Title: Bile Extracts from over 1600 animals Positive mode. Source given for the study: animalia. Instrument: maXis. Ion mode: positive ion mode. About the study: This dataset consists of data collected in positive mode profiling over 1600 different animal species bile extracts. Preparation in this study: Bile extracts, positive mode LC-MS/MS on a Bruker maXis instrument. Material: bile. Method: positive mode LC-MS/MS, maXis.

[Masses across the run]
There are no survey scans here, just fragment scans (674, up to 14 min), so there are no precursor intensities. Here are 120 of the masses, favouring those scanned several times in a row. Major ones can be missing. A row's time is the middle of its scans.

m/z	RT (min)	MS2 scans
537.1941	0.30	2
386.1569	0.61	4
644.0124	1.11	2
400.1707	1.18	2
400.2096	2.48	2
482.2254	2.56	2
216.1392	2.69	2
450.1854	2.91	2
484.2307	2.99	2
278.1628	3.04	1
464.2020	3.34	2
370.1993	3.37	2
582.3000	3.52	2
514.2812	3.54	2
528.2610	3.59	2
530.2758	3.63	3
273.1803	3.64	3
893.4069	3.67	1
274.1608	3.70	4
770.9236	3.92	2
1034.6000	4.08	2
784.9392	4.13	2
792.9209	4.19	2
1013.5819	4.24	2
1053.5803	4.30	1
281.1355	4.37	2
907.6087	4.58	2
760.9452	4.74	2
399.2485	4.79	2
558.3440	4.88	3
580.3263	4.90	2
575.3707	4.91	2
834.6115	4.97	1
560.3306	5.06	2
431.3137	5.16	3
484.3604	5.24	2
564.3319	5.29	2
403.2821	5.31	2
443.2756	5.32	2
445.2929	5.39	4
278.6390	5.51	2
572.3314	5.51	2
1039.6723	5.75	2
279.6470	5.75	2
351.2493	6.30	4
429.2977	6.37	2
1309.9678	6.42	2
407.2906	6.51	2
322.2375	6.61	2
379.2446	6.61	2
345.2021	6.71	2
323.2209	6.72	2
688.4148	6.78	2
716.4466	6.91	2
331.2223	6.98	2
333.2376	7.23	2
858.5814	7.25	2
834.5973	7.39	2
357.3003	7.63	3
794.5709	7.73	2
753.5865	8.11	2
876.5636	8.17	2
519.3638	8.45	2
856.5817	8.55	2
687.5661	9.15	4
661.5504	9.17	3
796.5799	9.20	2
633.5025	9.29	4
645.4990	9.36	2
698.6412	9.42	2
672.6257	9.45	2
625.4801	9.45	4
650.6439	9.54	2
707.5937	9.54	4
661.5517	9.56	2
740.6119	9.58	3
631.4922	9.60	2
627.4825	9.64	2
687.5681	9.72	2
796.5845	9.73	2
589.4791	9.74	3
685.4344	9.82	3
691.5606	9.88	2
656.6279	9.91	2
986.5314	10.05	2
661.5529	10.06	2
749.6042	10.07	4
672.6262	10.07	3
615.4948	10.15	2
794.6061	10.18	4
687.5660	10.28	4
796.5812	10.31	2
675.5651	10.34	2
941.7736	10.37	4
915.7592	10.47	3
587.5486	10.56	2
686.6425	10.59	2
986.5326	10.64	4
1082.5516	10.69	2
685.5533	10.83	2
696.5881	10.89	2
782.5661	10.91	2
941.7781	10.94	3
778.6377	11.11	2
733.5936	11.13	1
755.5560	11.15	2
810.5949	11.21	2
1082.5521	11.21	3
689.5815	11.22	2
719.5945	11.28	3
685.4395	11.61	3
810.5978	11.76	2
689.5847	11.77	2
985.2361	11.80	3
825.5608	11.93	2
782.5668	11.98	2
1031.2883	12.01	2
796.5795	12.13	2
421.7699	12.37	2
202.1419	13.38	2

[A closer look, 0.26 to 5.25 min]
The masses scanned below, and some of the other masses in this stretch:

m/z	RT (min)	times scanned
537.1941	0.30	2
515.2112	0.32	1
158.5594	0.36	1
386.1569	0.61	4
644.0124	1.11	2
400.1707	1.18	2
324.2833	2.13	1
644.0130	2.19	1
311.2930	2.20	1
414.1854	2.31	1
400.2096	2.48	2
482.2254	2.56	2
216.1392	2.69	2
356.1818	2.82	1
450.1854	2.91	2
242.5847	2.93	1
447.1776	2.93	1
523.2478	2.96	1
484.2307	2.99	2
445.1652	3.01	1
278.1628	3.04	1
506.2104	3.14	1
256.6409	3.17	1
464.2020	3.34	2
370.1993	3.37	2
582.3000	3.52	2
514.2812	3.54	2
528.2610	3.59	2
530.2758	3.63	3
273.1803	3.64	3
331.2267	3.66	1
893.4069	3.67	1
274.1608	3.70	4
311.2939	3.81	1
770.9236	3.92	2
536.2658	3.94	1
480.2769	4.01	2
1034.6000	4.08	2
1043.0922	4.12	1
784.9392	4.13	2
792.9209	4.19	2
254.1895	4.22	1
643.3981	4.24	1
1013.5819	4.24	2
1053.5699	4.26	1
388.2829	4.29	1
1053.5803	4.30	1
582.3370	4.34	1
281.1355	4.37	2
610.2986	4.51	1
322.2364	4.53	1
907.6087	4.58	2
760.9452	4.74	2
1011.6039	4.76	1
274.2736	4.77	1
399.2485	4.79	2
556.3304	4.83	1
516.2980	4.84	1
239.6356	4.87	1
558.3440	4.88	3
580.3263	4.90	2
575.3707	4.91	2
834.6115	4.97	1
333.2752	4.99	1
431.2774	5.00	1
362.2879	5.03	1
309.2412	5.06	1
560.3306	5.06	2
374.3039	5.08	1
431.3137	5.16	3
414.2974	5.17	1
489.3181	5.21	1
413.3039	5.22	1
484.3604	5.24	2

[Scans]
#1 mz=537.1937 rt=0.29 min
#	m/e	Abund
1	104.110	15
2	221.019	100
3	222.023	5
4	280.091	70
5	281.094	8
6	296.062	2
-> The ion is C16H40N2NaO12P2+. Likely class: Glycerophospholipids.
Peak formulas, by exact mass: 280.091 C8H20NNaO6P+

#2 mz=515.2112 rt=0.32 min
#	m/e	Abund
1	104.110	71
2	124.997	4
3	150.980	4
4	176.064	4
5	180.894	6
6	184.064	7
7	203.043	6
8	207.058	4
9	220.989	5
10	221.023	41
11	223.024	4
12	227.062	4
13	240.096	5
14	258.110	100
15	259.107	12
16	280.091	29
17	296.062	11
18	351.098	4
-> The ion is C16H41N2O12P2+.
Peak formulas, by exact mass: 203.043 C3H12N2O6P+ | 280.091 C10H19NO6P+ | 351.098 C10H25O9P2+ loss of C6H16N2O3

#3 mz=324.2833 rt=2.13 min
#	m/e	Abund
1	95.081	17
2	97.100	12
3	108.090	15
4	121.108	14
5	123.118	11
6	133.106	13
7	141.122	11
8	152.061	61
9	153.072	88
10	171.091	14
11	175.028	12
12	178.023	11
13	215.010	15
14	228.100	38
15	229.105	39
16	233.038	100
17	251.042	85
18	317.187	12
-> By mass alone: 123.118 C9H15+, 97.100 C7H13+.

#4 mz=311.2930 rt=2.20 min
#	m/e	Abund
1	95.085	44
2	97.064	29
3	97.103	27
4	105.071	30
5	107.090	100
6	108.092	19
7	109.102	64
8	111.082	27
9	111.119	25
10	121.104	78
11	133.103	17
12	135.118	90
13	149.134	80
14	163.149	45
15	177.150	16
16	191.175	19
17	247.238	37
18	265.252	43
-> The ion is C20H39O2+. Some main peaks are unassigned, so the spectrum may be mixed.

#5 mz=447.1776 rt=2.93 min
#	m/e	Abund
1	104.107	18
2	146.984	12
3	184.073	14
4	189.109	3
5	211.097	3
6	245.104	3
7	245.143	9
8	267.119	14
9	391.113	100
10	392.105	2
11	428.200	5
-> Neutral losses: C4H8 to 391.113. By mass alone: 104.107 C5H14NO+.

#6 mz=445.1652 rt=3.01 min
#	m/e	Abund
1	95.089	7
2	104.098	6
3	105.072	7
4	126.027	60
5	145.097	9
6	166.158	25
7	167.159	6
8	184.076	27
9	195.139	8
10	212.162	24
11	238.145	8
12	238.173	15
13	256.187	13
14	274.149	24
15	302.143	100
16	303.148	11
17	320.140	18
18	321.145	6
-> Ion C16H33N2O8S2+, likely [M+H]+ of C16H32N2O8S2; structure open. A better scan would help confirm this.
Candidates for C16H32N2O8S2 [M+H]+, with the chance of each: O=C(CCCCCCCCCCC(=O)NCCS(=O)(=O)O)NCCS(=O)(=O)O (in silico): 0.14 | none of these: 0.86
Peak formulas, by exact mass: 105.072 C5H13S+ | 145.097 C6H13N2O2+ | 166.158 C11H20N+ | 195.139 C12H19O2+ | 274.149 C13H24NO3S+ loss of C3H9NO5S | 302.143 C14H24NO4S+

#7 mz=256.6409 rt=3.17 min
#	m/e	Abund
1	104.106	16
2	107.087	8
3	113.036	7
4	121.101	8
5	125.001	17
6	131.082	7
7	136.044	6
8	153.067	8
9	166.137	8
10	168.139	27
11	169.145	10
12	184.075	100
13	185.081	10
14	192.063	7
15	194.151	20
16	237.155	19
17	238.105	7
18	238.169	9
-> Unknown.

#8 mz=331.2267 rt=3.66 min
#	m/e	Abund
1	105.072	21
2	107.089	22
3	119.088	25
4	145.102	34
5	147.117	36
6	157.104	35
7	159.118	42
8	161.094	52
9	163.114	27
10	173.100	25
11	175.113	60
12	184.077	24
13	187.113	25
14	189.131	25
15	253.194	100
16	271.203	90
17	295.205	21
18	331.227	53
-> The ion is C21H31O3+.
Candidates for C21H30O3 [M+H]+, with the chance of each: CC(=O)OC1CCC2(C)C(CCC3C4=CCC(=O)C4(C)CCC32)C1: 0.10 | CC(=O)OC1CCC2(C)C(CCC3C4=CC(=O)CC4(C)CCC32)C1: 0.07 | CC(=O)OC1CCC2(C)C(CCC3C4CCC(=O)C(C)=C4CC32)C1: 0.05 | CC(=O)OC1CCC2(C)C3=CC(=O)C4(C)CCCC4C3CCC2C1: 0.04 | none of these: 0.74
Peak formulas, by exact mass: 145.102 C11H13+ loss of C10H18O3 | 147.117 C11H15+ loss of C10H16O3 | 161.094 C11H13O+ loss of C10H18O2 | 175.113 C12H15O+ loss of C9H16O2 | 187.113 C13H15O+ loss of C8H16O2 | 253.194 C19H25+ loss of C2H6O3 | 271.203 C19H27O+ loss of C2H4O2 | 295.205 C21H27O+ loss of 2 H2O | 331.227 C21H31O3+ (precursor)

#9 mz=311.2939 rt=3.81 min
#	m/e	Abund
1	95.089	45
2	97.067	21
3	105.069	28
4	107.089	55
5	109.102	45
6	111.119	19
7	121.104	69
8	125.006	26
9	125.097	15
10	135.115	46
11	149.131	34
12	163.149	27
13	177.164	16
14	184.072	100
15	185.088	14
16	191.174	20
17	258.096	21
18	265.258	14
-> By mass alone: 125.097 C8H13O+, 109.102 C8H13+.

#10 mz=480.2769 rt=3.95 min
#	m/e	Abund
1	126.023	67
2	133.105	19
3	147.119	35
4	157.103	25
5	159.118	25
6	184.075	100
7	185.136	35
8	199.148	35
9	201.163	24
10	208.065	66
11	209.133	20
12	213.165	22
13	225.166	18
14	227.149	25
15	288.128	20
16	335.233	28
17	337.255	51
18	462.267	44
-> Level 4: C26H42NO5S+.
Peak formulas, by exact mass: 126.023 C2H8NO3S+ | 133.105 C7H17S+ | 147.119 C8H19S+ | 159.118 C12H15+ | 185.136 C11H21S+ | 199.148 C15H19+ | 201.163 C15H21+ | 208.065 C7H14NO4S+ | 213.165 C16H21+ | 225.166 C14H25S+ | 288.128 C13H22NO4S+ loss of C13H20O | 335.233 C24H31O+ | 462.267 C26H40NO4S+ loss of H2O

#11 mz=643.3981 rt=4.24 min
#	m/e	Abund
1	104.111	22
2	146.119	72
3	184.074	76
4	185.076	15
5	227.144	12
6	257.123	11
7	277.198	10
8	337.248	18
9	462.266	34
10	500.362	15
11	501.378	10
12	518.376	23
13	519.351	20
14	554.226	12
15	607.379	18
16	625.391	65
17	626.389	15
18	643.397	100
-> Neutral losses: H2O to 625.391, 2 H2O to 607.379. By mass alone: 146.119 C7H16NO2+.

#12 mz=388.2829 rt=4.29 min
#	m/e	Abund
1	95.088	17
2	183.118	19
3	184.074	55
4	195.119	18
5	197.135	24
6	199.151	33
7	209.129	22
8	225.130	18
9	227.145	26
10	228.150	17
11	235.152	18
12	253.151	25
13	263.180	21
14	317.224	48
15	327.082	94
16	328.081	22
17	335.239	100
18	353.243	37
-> Neutral losses: H2O + NH3 to 353.243.

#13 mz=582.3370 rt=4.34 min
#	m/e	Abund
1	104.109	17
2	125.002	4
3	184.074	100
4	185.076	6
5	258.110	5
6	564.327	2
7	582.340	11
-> Formula only (level 4): C31H41F2N7O2, [M+H]+.

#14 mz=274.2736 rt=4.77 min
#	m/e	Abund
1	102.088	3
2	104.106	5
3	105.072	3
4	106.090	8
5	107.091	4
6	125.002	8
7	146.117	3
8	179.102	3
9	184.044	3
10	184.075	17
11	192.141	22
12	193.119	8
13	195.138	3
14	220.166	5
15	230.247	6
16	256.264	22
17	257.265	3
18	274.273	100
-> Neutral losses: H2O to 256.264. By mass alone: 104.106 C5H14NO+.

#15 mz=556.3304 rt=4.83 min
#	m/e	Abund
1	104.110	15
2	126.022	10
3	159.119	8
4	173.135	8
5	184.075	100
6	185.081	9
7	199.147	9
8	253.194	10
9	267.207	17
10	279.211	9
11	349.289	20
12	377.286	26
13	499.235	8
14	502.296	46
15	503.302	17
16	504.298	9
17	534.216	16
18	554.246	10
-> Neutral losses: 3 H2O to 502.296. Ranked ion formulas (unconfirmed): C29H50NO7S+ 0.22.

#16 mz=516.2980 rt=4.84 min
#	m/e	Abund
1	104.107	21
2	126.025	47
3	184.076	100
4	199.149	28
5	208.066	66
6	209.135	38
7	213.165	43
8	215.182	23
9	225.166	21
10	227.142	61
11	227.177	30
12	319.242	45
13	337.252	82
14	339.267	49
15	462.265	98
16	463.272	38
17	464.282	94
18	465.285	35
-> Precursor ion composition C26H46NO7S+; no structure assigned.
Peak formulas, by exact mass: 104.107 C5H14NO+ | 208.066 C7H14NO4S+ | 209.135 C13H21S+ | 215.182 C13H27S+ | 225.166 C14H25S+ | 227.142 C16H19O+ | 227.177 C17H23+ | 337.252 C24H33O+ | 339.267 C24H35O+ | 462.265 C26H40NO4S+ loss of 3 H2O | 463.272 C23H43O7S+ loss of C3H3N

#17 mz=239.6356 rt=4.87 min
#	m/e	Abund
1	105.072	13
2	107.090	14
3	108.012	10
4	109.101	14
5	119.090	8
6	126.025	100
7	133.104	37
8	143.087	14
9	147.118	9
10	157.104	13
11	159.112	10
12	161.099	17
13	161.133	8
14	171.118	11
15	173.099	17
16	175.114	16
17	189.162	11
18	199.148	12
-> No confident match or formula.

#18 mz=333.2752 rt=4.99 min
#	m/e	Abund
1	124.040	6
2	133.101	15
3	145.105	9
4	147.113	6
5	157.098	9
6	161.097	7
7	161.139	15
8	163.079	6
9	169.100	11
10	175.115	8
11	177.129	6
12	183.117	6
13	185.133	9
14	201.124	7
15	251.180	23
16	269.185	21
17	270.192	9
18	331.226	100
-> By mass alone: 133.101 C10H13+.

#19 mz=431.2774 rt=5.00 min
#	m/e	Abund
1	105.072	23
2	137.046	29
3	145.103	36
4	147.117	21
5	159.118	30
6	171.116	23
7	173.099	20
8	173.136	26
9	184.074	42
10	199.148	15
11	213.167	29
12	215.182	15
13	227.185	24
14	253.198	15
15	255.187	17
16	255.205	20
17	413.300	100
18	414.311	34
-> By mass alone: 147.117 C11H15+.

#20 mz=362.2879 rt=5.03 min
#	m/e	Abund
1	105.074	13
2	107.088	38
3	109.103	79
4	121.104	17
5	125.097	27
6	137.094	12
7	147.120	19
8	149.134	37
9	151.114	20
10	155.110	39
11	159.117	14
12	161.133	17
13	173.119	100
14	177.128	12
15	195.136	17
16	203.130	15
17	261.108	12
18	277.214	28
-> Best ion formula, uncertain: C19H40NO5+. A better scan would help confirm this. Some main peaks are unassigned, so the spectrum may be mixed.

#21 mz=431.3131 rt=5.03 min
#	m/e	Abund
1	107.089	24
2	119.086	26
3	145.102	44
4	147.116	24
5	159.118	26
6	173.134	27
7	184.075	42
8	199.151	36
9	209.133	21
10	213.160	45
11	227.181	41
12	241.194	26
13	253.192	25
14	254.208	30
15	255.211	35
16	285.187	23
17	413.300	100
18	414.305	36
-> Neutral losses: H2O to 413.300. By mass alone: 145.102 C11H13+.

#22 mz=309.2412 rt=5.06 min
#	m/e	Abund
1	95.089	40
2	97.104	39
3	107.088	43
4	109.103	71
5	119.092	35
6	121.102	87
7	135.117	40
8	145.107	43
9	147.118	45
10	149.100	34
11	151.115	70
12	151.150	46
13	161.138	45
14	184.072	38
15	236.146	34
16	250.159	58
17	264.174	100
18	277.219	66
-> By mass alone: 135.117 C10H15+, 121.102 C9H13+.

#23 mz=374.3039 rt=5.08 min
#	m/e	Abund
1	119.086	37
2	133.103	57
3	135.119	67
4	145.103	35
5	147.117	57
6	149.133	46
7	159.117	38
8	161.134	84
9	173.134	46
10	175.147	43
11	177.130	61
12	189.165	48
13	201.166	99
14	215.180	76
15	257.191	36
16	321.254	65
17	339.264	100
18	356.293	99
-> Best ion formula, uncertain: C24H40NO2+.
Candidates, with the chance of each: CC(CCC(N)=O)C1CCC2C3CC=C4CC(O)CCC4(C)C3CCC12C as [M+H]+: 0.18 | CC(CCC(N)=O)C1CCC2C3C(O)CC4CC(O)CCC4(C)C3CCC12C as [M+H-H2O]+: 0.05 | CC(CCC(N)=O)C1CCC2C3CC(O)C4CC(O)CCC4(C)C3CCC12C as [M+H-H2O]+ (in silico): 0.04 | none of these: 0.73
Peak formulas, by exact mass: 119.086 C9H11+ | 145.103 C11H13+ | 147.117 C11H15+ | 149.133 C11H17+ | 159.117 C12H15+ | 173.134 C13H17+ | 175.147 C13H19+ loss of C11H21NO2 | 189.165 C14H21+ loss of C10H19NO2 | 215.180 C16H23+ loss of C8H17NO2 | 257.191 C18H25O+ loss of C6H15NO | 321.254 C24H33+ loss of 2 H2O + NH3 | 339.264 C24H35O+ loss of H2O + NH3 | 356.293 C24H38NO+ loss of H2O

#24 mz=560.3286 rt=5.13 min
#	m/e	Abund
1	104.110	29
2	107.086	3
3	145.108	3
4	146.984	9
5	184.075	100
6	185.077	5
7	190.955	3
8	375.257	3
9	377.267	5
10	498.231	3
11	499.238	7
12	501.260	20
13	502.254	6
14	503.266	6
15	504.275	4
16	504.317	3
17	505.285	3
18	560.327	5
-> Tentatively the lipid PC 20:3 (C28H50NO8P, [M+H]+).
Peak formulas, by exact mass: 146.984 C4H4O4P+ | 377.267 C23H37O4+ loss of C5H14NO4P | 501.260 C25H42O8P+ loss of C3H9N | 502.254 C24H41NO8P+ loss of C4H10

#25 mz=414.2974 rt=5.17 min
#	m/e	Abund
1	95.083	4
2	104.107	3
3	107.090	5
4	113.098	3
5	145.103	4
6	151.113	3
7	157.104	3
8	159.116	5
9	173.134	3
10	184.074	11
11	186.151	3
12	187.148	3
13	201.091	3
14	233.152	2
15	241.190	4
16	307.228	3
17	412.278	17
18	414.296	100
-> By mass alone: 151.113 C10H15O+, 113.098 C7H13O+, 104.107 C5H14NO+.

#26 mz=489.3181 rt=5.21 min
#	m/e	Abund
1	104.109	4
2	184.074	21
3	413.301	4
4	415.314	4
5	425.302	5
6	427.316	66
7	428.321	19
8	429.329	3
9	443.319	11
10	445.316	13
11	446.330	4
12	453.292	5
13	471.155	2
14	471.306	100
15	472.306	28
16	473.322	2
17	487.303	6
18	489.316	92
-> Ion C27H46NaO6+, likely [M+Na]+ of C27H46O6; structure open. Likely class: Steroids and steroid derivatives.
Candidates for C27H46O6 [M+Na]+, with the chance of each: CC(CCC(O)C(C)C(=O)O)C1CCC2C3C(O)CC4CC(O)CCC4(C)C3CC(O)C12C: 0.07 | CC(CCCC(C)(O)C(=O)O)C1CCC2C3C(O)CC4CC(O)CCC4(C)C3CC(O)C12C: 0.05 | none of these: 0.88
Peak formulas, by exact mass: 415.314 C25H44NaO3+ loss of C2H2O3 | 425.302 C26H42NaO3+ loss of CH2O2 + H2O | 427.316 C26H44NaO3+ loss of CH2O3 | 471.306 C27H44NaO5+ loss of H2O | 489.316 C27H46NaO6+ (precursor)

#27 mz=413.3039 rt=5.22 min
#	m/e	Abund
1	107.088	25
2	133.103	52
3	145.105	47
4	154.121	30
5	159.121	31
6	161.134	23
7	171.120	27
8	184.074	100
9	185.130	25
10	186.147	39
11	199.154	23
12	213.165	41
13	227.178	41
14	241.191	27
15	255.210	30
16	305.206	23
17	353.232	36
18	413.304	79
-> Unassigned.

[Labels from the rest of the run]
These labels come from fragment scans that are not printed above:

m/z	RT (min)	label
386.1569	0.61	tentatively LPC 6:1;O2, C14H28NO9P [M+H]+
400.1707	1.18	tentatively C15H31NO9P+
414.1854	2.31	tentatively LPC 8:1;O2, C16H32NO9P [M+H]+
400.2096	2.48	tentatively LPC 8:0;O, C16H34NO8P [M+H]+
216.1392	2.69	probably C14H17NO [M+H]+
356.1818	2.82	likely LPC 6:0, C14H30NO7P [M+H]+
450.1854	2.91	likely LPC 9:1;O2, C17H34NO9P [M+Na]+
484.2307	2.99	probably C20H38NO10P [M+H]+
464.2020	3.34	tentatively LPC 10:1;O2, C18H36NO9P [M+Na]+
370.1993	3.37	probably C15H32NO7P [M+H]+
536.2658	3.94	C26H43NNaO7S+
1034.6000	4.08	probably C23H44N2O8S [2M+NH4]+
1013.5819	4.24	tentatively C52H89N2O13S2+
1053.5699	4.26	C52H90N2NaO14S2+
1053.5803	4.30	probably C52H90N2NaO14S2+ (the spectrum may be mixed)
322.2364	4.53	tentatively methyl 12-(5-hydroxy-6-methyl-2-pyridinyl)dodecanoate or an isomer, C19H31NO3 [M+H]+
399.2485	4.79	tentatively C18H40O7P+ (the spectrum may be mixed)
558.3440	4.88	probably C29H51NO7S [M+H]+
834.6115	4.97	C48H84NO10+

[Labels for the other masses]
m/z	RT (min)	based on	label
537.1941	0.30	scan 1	C16H40N2NaO12P2+
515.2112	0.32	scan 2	C16H41N2O12P2+
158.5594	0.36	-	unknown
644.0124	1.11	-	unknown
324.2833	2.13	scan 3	unknown
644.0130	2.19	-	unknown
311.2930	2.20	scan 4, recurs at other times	probably C20H39O2+ (the spectrum may be mixed) (perhaps background, or a peak's tail)
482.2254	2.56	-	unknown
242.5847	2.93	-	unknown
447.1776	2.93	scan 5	unknown
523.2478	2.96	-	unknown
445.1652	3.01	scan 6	probably C16H32N2O8S2 [M+H]+
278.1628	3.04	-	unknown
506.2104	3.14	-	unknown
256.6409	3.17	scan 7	unknown
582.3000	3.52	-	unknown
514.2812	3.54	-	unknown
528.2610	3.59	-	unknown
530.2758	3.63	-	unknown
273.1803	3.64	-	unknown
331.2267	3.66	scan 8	C21H31O3+
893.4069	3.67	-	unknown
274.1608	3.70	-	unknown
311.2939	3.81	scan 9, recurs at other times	unknown (perhaps background, or a peak's tail)
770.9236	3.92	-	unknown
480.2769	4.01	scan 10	C26H42NO5S+
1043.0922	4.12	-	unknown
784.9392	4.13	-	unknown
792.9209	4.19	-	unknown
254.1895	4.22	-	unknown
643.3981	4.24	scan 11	unknown
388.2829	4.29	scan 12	unknown
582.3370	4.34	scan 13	probably C31H41F2N7O2 [M+H]+
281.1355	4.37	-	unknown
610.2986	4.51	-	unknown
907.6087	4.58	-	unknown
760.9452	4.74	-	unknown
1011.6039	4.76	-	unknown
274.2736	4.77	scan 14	unknown
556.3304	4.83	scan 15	unknown
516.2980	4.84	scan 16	C26H46NO7S+
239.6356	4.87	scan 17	unknown
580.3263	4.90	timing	probably [M+Na]+ of the molecule that gives 558.3440 (C29H51NO7S)
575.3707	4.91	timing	probably [M+NH4]+ of the molecule that gives 558.3440 (C29H51NO7S)
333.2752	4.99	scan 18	unknown
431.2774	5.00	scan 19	unknown
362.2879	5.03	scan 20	tentatively C19H40NO5+ (the spectrum may be mixed)
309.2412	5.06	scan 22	unknown
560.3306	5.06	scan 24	tentatively PC 20:3, C28H50NO8P [M+H]+
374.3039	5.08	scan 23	tentatively C24H40NO2+
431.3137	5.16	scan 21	unknown
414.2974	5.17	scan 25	unknown
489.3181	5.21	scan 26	probably C27H46O6 [M+Na]+
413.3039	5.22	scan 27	unknown
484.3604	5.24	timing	probably [M+NH4]+ of the molecule that gives 489.3181 (C27H46O6)

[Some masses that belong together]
- At 4.88 min, 3 masses probably come from one molecule, C29H51NO7S: 558.3440 [M+H]+, 580.3263 [M+Na]+ and 575.3707 [M+NH4]+.
- At 5.21 min, 2 masses probably come from one molecule, C27H46O6: 489.3181 [M+Na]+ and 484.3604 [M+NH4]+.